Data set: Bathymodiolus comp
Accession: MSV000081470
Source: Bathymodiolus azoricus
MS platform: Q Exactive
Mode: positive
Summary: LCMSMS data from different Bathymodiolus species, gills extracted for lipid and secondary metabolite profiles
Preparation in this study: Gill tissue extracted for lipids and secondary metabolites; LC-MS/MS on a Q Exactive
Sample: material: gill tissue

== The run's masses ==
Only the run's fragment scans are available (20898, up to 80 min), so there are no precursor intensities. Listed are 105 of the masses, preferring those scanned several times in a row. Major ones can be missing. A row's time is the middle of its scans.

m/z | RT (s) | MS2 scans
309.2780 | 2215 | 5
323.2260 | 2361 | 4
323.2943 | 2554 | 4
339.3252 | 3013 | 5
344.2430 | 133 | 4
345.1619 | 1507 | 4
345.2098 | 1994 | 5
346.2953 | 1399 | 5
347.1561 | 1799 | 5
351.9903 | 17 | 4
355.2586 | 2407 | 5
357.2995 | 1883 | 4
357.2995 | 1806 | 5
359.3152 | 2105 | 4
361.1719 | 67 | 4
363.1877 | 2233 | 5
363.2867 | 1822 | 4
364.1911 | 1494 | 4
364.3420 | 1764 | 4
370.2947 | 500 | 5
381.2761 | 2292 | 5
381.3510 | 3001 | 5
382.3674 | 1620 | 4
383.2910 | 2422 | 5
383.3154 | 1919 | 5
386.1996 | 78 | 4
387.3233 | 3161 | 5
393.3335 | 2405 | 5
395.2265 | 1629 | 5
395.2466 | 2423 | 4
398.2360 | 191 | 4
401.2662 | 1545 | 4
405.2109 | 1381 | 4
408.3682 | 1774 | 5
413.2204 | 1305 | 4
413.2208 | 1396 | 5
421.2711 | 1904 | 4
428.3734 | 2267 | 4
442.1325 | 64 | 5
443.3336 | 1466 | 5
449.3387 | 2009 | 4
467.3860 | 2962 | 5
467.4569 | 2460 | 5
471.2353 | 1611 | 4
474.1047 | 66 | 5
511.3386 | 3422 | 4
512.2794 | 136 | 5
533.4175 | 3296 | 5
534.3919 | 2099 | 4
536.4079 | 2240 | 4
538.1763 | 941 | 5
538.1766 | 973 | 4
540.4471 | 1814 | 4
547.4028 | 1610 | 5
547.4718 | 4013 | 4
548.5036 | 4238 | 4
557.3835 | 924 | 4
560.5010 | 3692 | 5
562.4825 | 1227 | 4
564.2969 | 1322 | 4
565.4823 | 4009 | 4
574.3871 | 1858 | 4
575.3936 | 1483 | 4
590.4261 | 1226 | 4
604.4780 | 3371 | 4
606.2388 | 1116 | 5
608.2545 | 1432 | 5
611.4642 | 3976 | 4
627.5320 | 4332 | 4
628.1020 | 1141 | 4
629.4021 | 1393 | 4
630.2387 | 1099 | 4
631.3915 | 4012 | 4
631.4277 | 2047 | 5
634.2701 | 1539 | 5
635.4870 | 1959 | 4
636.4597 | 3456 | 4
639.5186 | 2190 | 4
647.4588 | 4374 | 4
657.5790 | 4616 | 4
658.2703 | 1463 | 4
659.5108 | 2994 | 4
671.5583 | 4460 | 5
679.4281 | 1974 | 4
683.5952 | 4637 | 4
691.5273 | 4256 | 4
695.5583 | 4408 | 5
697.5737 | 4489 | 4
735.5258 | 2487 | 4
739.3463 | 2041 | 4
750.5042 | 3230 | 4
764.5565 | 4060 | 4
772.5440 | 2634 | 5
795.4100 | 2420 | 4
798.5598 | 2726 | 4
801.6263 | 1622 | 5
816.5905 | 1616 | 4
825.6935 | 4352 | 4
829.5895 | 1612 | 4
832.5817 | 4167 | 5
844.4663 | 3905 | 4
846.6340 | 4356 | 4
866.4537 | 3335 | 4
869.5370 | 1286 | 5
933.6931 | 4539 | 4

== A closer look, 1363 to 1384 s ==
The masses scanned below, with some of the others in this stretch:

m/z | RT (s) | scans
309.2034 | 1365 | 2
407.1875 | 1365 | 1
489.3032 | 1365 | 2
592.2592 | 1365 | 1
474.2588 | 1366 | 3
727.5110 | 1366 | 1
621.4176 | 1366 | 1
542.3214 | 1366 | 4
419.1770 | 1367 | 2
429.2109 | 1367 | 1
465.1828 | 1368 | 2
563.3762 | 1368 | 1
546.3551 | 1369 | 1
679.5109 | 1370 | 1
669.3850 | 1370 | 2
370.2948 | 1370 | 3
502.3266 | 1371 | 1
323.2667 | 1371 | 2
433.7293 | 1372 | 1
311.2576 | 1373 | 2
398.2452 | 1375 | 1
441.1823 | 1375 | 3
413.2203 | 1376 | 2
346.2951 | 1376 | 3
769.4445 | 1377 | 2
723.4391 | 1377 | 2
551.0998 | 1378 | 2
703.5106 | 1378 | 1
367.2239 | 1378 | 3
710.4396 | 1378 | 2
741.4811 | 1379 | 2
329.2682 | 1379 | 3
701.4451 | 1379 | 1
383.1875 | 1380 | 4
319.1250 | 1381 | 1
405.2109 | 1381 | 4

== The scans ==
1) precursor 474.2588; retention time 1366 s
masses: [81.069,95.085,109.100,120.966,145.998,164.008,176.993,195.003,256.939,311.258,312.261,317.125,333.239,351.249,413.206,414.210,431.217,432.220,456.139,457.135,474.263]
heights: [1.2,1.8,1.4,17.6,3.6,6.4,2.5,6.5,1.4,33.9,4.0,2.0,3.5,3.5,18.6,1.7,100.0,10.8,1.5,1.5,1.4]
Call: A weak lead: LPE 16:1, C21H42NO7P, [M+Na]+.
Peak assignments:
164.008 C2H8NNaO4P+
195.003 C3H9NaO6P+
311.258 C19H35O3+ (loss of C2H7NNaO4P)
413.206 C19H35NaO6P+ (loss of C2H7NO)
431.217 C19H37NaO7P+ (loss of C2H5N)
474.263 C21H42NNaO7P+ precursor

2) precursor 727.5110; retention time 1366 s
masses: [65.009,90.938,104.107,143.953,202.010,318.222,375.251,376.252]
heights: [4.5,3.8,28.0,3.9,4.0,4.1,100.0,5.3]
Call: Likely formula C21H36O4 ([2M+Na]+, ion C42H72NaO8+). Another ion of the same compound would help confirm this.
Peak assignments:
375.251 C21H36NaO4+

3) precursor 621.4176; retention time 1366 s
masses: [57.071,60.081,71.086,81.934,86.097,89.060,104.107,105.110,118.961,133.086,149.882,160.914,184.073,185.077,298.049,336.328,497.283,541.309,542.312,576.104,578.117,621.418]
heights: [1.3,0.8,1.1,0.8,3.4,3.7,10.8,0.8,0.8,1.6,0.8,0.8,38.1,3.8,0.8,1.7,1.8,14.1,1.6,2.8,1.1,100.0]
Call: Fragments with one fitting formula: 104.107 C5H14NO+, 89.060 C4H9O2+, 86.097 C5H12N+. Commonly read as 104.107 (choline), though other structures fit.

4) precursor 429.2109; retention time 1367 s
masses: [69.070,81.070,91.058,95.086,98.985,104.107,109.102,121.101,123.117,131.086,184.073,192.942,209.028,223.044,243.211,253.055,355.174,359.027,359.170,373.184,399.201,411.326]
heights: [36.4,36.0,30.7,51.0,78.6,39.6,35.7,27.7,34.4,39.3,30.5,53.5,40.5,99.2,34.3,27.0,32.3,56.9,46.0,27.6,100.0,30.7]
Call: Neutral losses: CH2O to 399.201. Fragments with one fitting formula: 131.086 C10H11+, 123.117 C9H15+, 121.101 C9H13+, 109.102 C8H13+, 104.107 C5H14NO+, 95.086 C7H11+, 81.070 C6H9+, 69.070 C5H9+. Commonly read as 104.107 (choline), though other structures fit.

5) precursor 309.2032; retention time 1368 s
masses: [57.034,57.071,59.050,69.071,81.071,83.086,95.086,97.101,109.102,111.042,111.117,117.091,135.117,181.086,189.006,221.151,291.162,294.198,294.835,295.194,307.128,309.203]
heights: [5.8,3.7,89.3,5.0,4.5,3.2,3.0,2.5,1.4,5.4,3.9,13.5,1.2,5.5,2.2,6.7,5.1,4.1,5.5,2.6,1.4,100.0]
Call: Tentatively 2,2,4-Trimethyl-1,3-pentadienol diisobutyrate, CC(C)C(=O)OCC(C)(C)C(OC(=O)C(C)C)C(C)C (C16H30O4, [M+Na]+).
Candidates for C16H30O4 [M+Na]+, with the chance of each:
2,2,4-Trimethyl-1,3-pentadienol diisobutyrate, CC(C)C(=O)OCC(C)(C)C(OC(=O)C(C)C)C(C)C (51%)
other (49%)
Peak assignments:
57.034 C3H5O+
57.071 C4H9+
59.050 C3H7O+
69.071 C5H9+
81.071 C6H9+
111.042 C4H8NaO2+ (loss of C12H22O2)
111.117 C8H15+ (loss of C8H15NaO4)
117.091 C6H13O2+ (loss of C10H17NaO2)
221.151 C12H22NaO2+ (loss of C4H8O2)
309.203 C16H30NaO4+ precursor

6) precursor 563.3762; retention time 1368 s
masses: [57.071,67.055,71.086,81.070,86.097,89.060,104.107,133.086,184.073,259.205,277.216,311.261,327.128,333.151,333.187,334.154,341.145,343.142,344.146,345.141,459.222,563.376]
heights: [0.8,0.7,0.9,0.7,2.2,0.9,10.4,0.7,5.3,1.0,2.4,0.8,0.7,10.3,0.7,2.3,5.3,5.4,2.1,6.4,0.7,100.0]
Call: Fragments with one fitting formula: 104.107 C5H14NO+, 89.060 C4H9O2+, 86.097 C5H12N+, 81.070 C6H9+, 71.086 C5H11+, 67.055 C5H7+, 57.071 C4H9+. Commonly read as 104.107 (choline), though other structures fit.

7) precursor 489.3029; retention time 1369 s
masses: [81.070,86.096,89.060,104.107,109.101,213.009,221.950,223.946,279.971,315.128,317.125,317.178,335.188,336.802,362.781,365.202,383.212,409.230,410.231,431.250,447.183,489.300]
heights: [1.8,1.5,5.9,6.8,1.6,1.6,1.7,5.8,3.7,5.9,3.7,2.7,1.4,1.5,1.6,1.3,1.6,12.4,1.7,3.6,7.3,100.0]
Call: Fragments with one fitting formula: 109.101 C8H13+, 104.107 C5H14NO+, 89.060 C4H9O2+, 86.096 C5H12N+, 81.070 C6H9+. Commonly read as 104.107 (choline), 89.060 (polyethylene glycol unit), though other structures fit.

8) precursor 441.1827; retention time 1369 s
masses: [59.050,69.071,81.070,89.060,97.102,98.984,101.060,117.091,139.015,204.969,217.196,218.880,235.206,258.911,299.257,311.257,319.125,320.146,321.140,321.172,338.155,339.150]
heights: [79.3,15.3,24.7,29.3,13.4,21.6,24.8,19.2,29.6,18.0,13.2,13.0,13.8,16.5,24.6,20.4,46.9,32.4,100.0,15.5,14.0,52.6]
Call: Fragments with one fitting formula: 117.091 C6H13O2+, 101.060 C5H9O2+, 97.102 C7H13+, 89.060 C4H9O2+, 81.070 C6H9+, 69.071 C5H9+, 59.050 C3H7O+. Commonly read as 89.060 (polyethylene glycol unit), though other structures fit.

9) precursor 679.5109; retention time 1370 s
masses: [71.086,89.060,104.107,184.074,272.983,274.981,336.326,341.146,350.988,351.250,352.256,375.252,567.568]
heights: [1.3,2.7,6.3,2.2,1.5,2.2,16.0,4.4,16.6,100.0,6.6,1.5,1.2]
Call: Ion formula probably C38H72NaO8+.
Peak assignments:
351.250 C19H36NaO4+

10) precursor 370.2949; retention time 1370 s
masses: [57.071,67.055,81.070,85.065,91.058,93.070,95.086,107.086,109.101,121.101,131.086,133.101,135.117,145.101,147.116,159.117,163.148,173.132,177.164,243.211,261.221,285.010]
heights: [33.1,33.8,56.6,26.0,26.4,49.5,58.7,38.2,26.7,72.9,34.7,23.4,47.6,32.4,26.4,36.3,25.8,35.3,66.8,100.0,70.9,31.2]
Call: Elutes with scan 2, and the two masses fit one molecule, C21H36O4, as [2M+Na]+ there and [M+NH4]+ here. A weak lead: MG 18:3, C21H36O4, [M+NH4]+.
Peak assignments:
57.071 C4H9+
67.055 C5H7+
81.070 C6H9+
85.065 C5H9O+
93.070 C7H9+
95.086 C7H11+
107.086 C8H11+
109.101 C8H13+
121.101 C9H13+
131.086 C10H11+
133.101 C10H13+
135.117 C10H15+
145.101 C11H13+
147.116 C11H15+
159.117 C12H15+
163.148 C12H19+
173.132 C13H17+
177.164 C13H21+ (loss of C8H19NO4)
243.211 C18H27+
261.221 C18H29O+

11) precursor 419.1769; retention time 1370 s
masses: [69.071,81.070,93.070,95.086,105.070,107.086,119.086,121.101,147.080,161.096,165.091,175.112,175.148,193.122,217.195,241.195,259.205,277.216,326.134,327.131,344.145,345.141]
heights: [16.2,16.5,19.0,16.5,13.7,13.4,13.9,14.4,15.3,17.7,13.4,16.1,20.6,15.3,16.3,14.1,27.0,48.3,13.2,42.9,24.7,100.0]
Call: Neutral losses: C2H5NO2 to 344.145. Fragments with one fitting formula: 121.101 C9H13+, 119.086 C9H11+, 107.086 C8H11+, 105.070 C8H9+, 95.086 C7H11+, 93.070 C7H9+, 81.070 C6H9+, 69.071 C5H9+.

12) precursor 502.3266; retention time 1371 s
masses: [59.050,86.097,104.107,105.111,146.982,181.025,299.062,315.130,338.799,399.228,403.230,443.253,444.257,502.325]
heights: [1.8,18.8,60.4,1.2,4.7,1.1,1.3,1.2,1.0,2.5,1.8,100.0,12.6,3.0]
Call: Likely formula C24H50NO6P ([M+Na]+, ion C24H50NNaO6P+). Likely class: Glycerophospholipids.
Peak assignments:
86.097 C5H12N+
104.107 C5H14NO+
146.982 C2H5NaO4P+
443.253 C21H41NaO6P+ (loss of C3H9N)
502.325 C24H50NNaO6P+ precursor

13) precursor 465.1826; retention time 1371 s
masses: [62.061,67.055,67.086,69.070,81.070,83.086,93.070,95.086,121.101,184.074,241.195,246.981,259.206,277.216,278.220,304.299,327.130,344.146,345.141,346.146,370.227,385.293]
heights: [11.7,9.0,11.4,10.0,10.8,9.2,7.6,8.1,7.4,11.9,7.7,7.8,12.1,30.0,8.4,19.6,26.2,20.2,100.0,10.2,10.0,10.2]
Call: Fragments with one fitting formula: 121.101 C9H13+, 95.086 C7H11+, 93.070 C7H9+, 83.086 C6H11+, 81.070 C6H9+, 69.070 C5H9+, 67.055 C5H7+, 62.061 C2H8NO+.

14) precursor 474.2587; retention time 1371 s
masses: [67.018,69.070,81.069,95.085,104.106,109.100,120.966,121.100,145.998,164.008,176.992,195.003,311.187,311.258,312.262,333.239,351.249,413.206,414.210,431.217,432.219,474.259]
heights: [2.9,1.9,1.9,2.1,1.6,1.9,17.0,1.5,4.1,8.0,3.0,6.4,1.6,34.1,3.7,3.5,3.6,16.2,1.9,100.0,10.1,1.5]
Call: A weak lead: LPE 16:1, C21H42NO7P, [M+Na]+.
Peak assignments:
145.998 C2H6NNaO3P+
164.008 C2H8NNaO4P+
195.003 C3H9NaO6P+
413.206 C19H35NaO6P+ (loss of C2H7NO)
431.217 C19H37NaO7P+ (loss of C2H5N)
474.259 C21H42NNaO7P+ precursor

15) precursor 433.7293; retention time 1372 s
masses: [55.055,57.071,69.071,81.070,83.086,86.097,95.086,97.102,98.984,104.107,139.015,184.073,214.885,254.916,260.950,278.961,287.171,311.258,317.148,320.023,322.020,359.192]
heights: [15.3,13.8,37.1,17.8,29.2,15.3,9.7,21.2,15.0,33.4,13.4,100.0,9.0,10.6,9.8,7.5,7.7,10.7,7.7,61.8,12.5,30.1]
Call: Fragments with one fitting formula: 104.107 C5H14NO+, 97.102 C7H13+, 95.086 C7H11+, 86.097 C5H12N+, 83.086 C6H11+, 81.070 C6H9+, 69.071 C5H9+, 57.071 C4H9+, 55.055 C4H7+. Commonly read as 104.107 (choline), though other structures fit.

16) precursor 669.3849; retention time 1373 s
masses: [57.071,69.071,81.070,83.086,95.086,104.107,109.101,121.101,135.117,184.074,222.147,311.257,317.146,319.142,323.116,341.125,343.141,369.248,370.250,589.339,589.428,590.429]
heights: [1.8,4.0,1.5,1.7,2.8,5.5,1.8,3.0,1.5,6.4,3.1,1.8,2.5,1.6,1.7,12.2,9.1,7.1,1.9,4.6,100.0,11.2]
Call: Ion formula probably C35H57O12+. Another ion of the same compound would help confirm this. Much of the strong signal is not assigned to this ion.

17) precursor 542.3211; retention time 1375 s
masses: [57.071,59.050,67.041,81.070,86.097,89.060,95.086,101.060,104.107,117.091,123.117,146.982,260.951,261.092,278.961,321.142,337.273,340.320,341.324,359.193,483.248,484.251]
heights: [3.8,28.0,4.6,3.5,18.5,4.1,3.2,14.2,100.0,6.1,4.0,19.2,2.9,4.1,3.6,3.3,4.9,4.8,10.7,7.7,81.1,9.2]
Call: Likely formula C26H50NO7P ([M+Na]+, ion C26H50NNaO7P+). Likely class: Glycerophospholipids.
Peak assignments:
59.050 C3H7O+
86.097 C5H12N+
101.060 C5H9O2+
104.107 C5H14NO+
117.091 C6H13O2+
123.117 C9H15+
146.982 C2H5NaO4P+
337.273 C19H38NaO3+
483.248 C23H41NaO7P+ (loss of C3H9N)

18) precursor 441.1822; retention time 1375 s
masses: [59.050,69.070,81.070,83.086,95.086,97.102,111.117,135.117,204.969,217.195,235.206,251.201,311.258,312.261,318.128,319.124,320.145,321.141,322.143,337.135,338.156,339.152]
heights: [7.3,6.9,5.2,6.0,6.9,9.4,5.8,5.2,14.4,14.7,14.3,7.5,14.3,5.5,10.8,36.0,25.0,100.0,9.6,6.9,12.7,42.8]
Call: Formula candidates: C17H34N2O7PS+, score 0.16. Fragments with one fitting formula: 135.117 C10H15+, 111.117 C8H15+, 97.102 C7H13+, 95.086 C7H11+, 83.086 C6H11+, 81.070 C6H9+, 69.070 C5H9+, 59.050 C3H7O+.

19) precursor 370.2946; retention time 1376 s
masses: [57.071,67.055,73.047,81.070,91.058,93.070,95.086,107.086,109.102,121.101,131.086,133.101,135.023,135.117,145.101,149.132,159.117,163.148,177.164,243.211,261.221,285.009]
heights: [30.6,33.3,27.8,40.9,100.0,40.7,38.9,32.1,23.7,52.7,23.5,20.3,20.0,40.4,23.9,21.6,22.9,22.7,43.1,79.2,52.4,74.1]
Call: Appears at about the same time as scan 2, and together they fit one molecule, C21H36O4, as [2M+Na]+ there and [M+NH4]+ here. That would make the ion C21H40NO4+.
Peak assignments:
57.071 C4H9+
67.055 C5H7+
81.070 C6H9+
93.070 C7H9+
95.086 C7H11+
107.086 C8H11+
109.102 C8H13+
121.101 C9H13+
131.086 C10H11+
133.101 C10H13+
135.117 C10H15+
145.101 C11H13+
149.132 C11H17+
159.117 C12H15+
163.148 C12H19+
177.164 C13H21+ (loss of C8H19NO4)
243.211 C18H27+
261.221 C18H29O+

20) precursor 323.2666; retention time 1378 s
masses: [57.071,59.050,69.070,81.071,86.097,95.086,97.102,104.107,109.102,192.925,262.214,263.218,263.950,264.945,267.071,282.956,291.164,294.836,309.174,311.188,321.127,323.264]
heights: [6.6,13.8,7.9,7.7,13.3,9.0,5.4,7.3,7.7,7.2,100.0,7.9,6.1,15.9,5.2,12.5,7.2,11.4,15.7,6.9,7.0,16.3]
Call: Fragments with one fitting formula: 109.102 C8H13+, 104.107 C5H14NO+, 97.102 C7H13+, 95.086 C7H11+, 86.097 C5H12N+, 81.071 C6H9+, 69.070 C5H9+, 59.050 C3H7O+, 57.071 C4H9+.

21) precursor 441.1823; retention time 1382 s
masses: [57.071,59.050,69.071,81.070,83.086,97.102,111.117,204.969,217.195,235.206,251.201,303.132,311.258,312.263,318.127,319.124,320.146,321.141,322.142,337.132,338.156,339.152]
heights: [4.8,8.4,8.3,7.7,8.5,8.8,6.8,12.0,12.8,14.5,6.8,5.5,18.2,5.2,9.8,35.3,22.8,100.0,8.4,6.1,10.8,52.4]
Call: Fragments with one fitting formula: 111.117 C8H15+, 97.102 C7H13+, 83.086 C6H11+, 81.070 C6H9+, 69.071 C5H9+, 59.050 C3H7O+.

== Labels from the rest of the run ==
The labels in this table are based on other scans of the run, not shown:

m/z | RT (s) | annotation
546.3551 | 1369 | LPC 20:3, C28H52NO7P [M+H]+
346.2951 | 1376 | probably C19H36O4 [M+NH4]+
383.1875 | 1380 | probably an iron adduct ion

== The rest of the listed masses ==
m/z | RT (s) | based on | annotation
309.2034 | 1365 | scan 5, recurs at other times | tentatively 2,2,4-Trimethyl-1,3-pentadienol diisobutyrate, C16H30O4 [M+Na]+, usually a lab contaminant (perhaps background, or a peak's tail)
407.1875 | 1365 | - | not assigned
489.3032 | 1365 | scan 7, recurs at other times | not assigned (perhaps background, or a peak's tail)
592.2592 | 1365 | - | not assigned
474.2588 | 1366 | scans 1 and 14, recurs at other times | tentatively LPE 16:1, C21H42NO7P [M+Na]+ (perhaps background, or a peak's tail)
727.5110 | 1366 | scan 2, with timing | probably [2M+Na]+ of the molecule that gives 370.2948 (tentatively MG 18:3)
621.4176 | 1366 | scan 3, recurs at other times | not assigned (perhaps background, or a peak's tail)
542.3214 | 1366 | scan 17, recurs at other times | probably C26H50NO7P [M+Na]+ (perhaps background, or a peak's tail)
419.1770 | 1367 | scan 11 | not assigned
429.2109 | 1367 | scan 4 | not assigned
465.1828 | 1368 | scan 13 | not assigned
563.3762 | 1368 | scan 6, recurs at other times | not assigned (perhaps background, or a peak's tail)
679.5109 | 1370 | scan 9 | tentatively C38H72NaO8+
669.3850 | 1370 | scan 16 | tentatively C35H57O12+ (the spectrum may be mixed)
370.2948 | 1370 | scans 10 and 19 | tentatively MG 18:3, C21H36O4 [M+NH4]+
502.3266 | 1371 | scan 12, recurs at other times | probably C24H50NO6P [M+Na]+ (perhaps background, or a peak's tail)
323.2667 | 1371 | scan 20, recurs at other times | not assigned (perhaps background, or a peak's tail)
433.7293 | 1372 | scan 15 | not assigned
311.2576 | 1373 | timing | probably [M+H-H2O]+ of the molecule that gives 346.2951 (C19H36O4)
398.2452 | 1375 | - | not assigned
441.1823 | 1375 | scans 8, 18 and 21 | not assigned
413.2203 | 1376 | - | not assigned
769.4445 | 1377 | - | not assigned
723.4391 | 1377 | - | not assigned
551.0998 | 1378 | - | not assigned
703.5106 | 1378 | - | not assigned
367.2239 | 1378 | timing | probably [M+K]+ of the molecule that gives 346.2951 (C19H36O4)
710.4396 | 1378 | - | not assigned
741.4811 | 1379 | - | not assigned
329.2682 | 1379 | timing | probably [M+H]+ of the molecule that gives 346.2951 (C19H36O4)
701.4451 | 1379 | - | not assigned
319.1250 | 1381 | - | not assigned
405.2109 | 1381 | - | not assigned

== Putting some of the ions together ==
- At 1370 s, 2 masses probably come from one molecule, tentatively MG 18:3 (C21H36O4): 370.2948 [M+NH4]+ and 727.5110 [2M+Na]+.
- At 1376 s, 4 masses probably come from one molecule, C19H36O4: 346.2951 [M+NH4]+, 329.2682 [M+H]+, 367.2239 [M+K]+ and 311.2576 [M+H-H2O]+.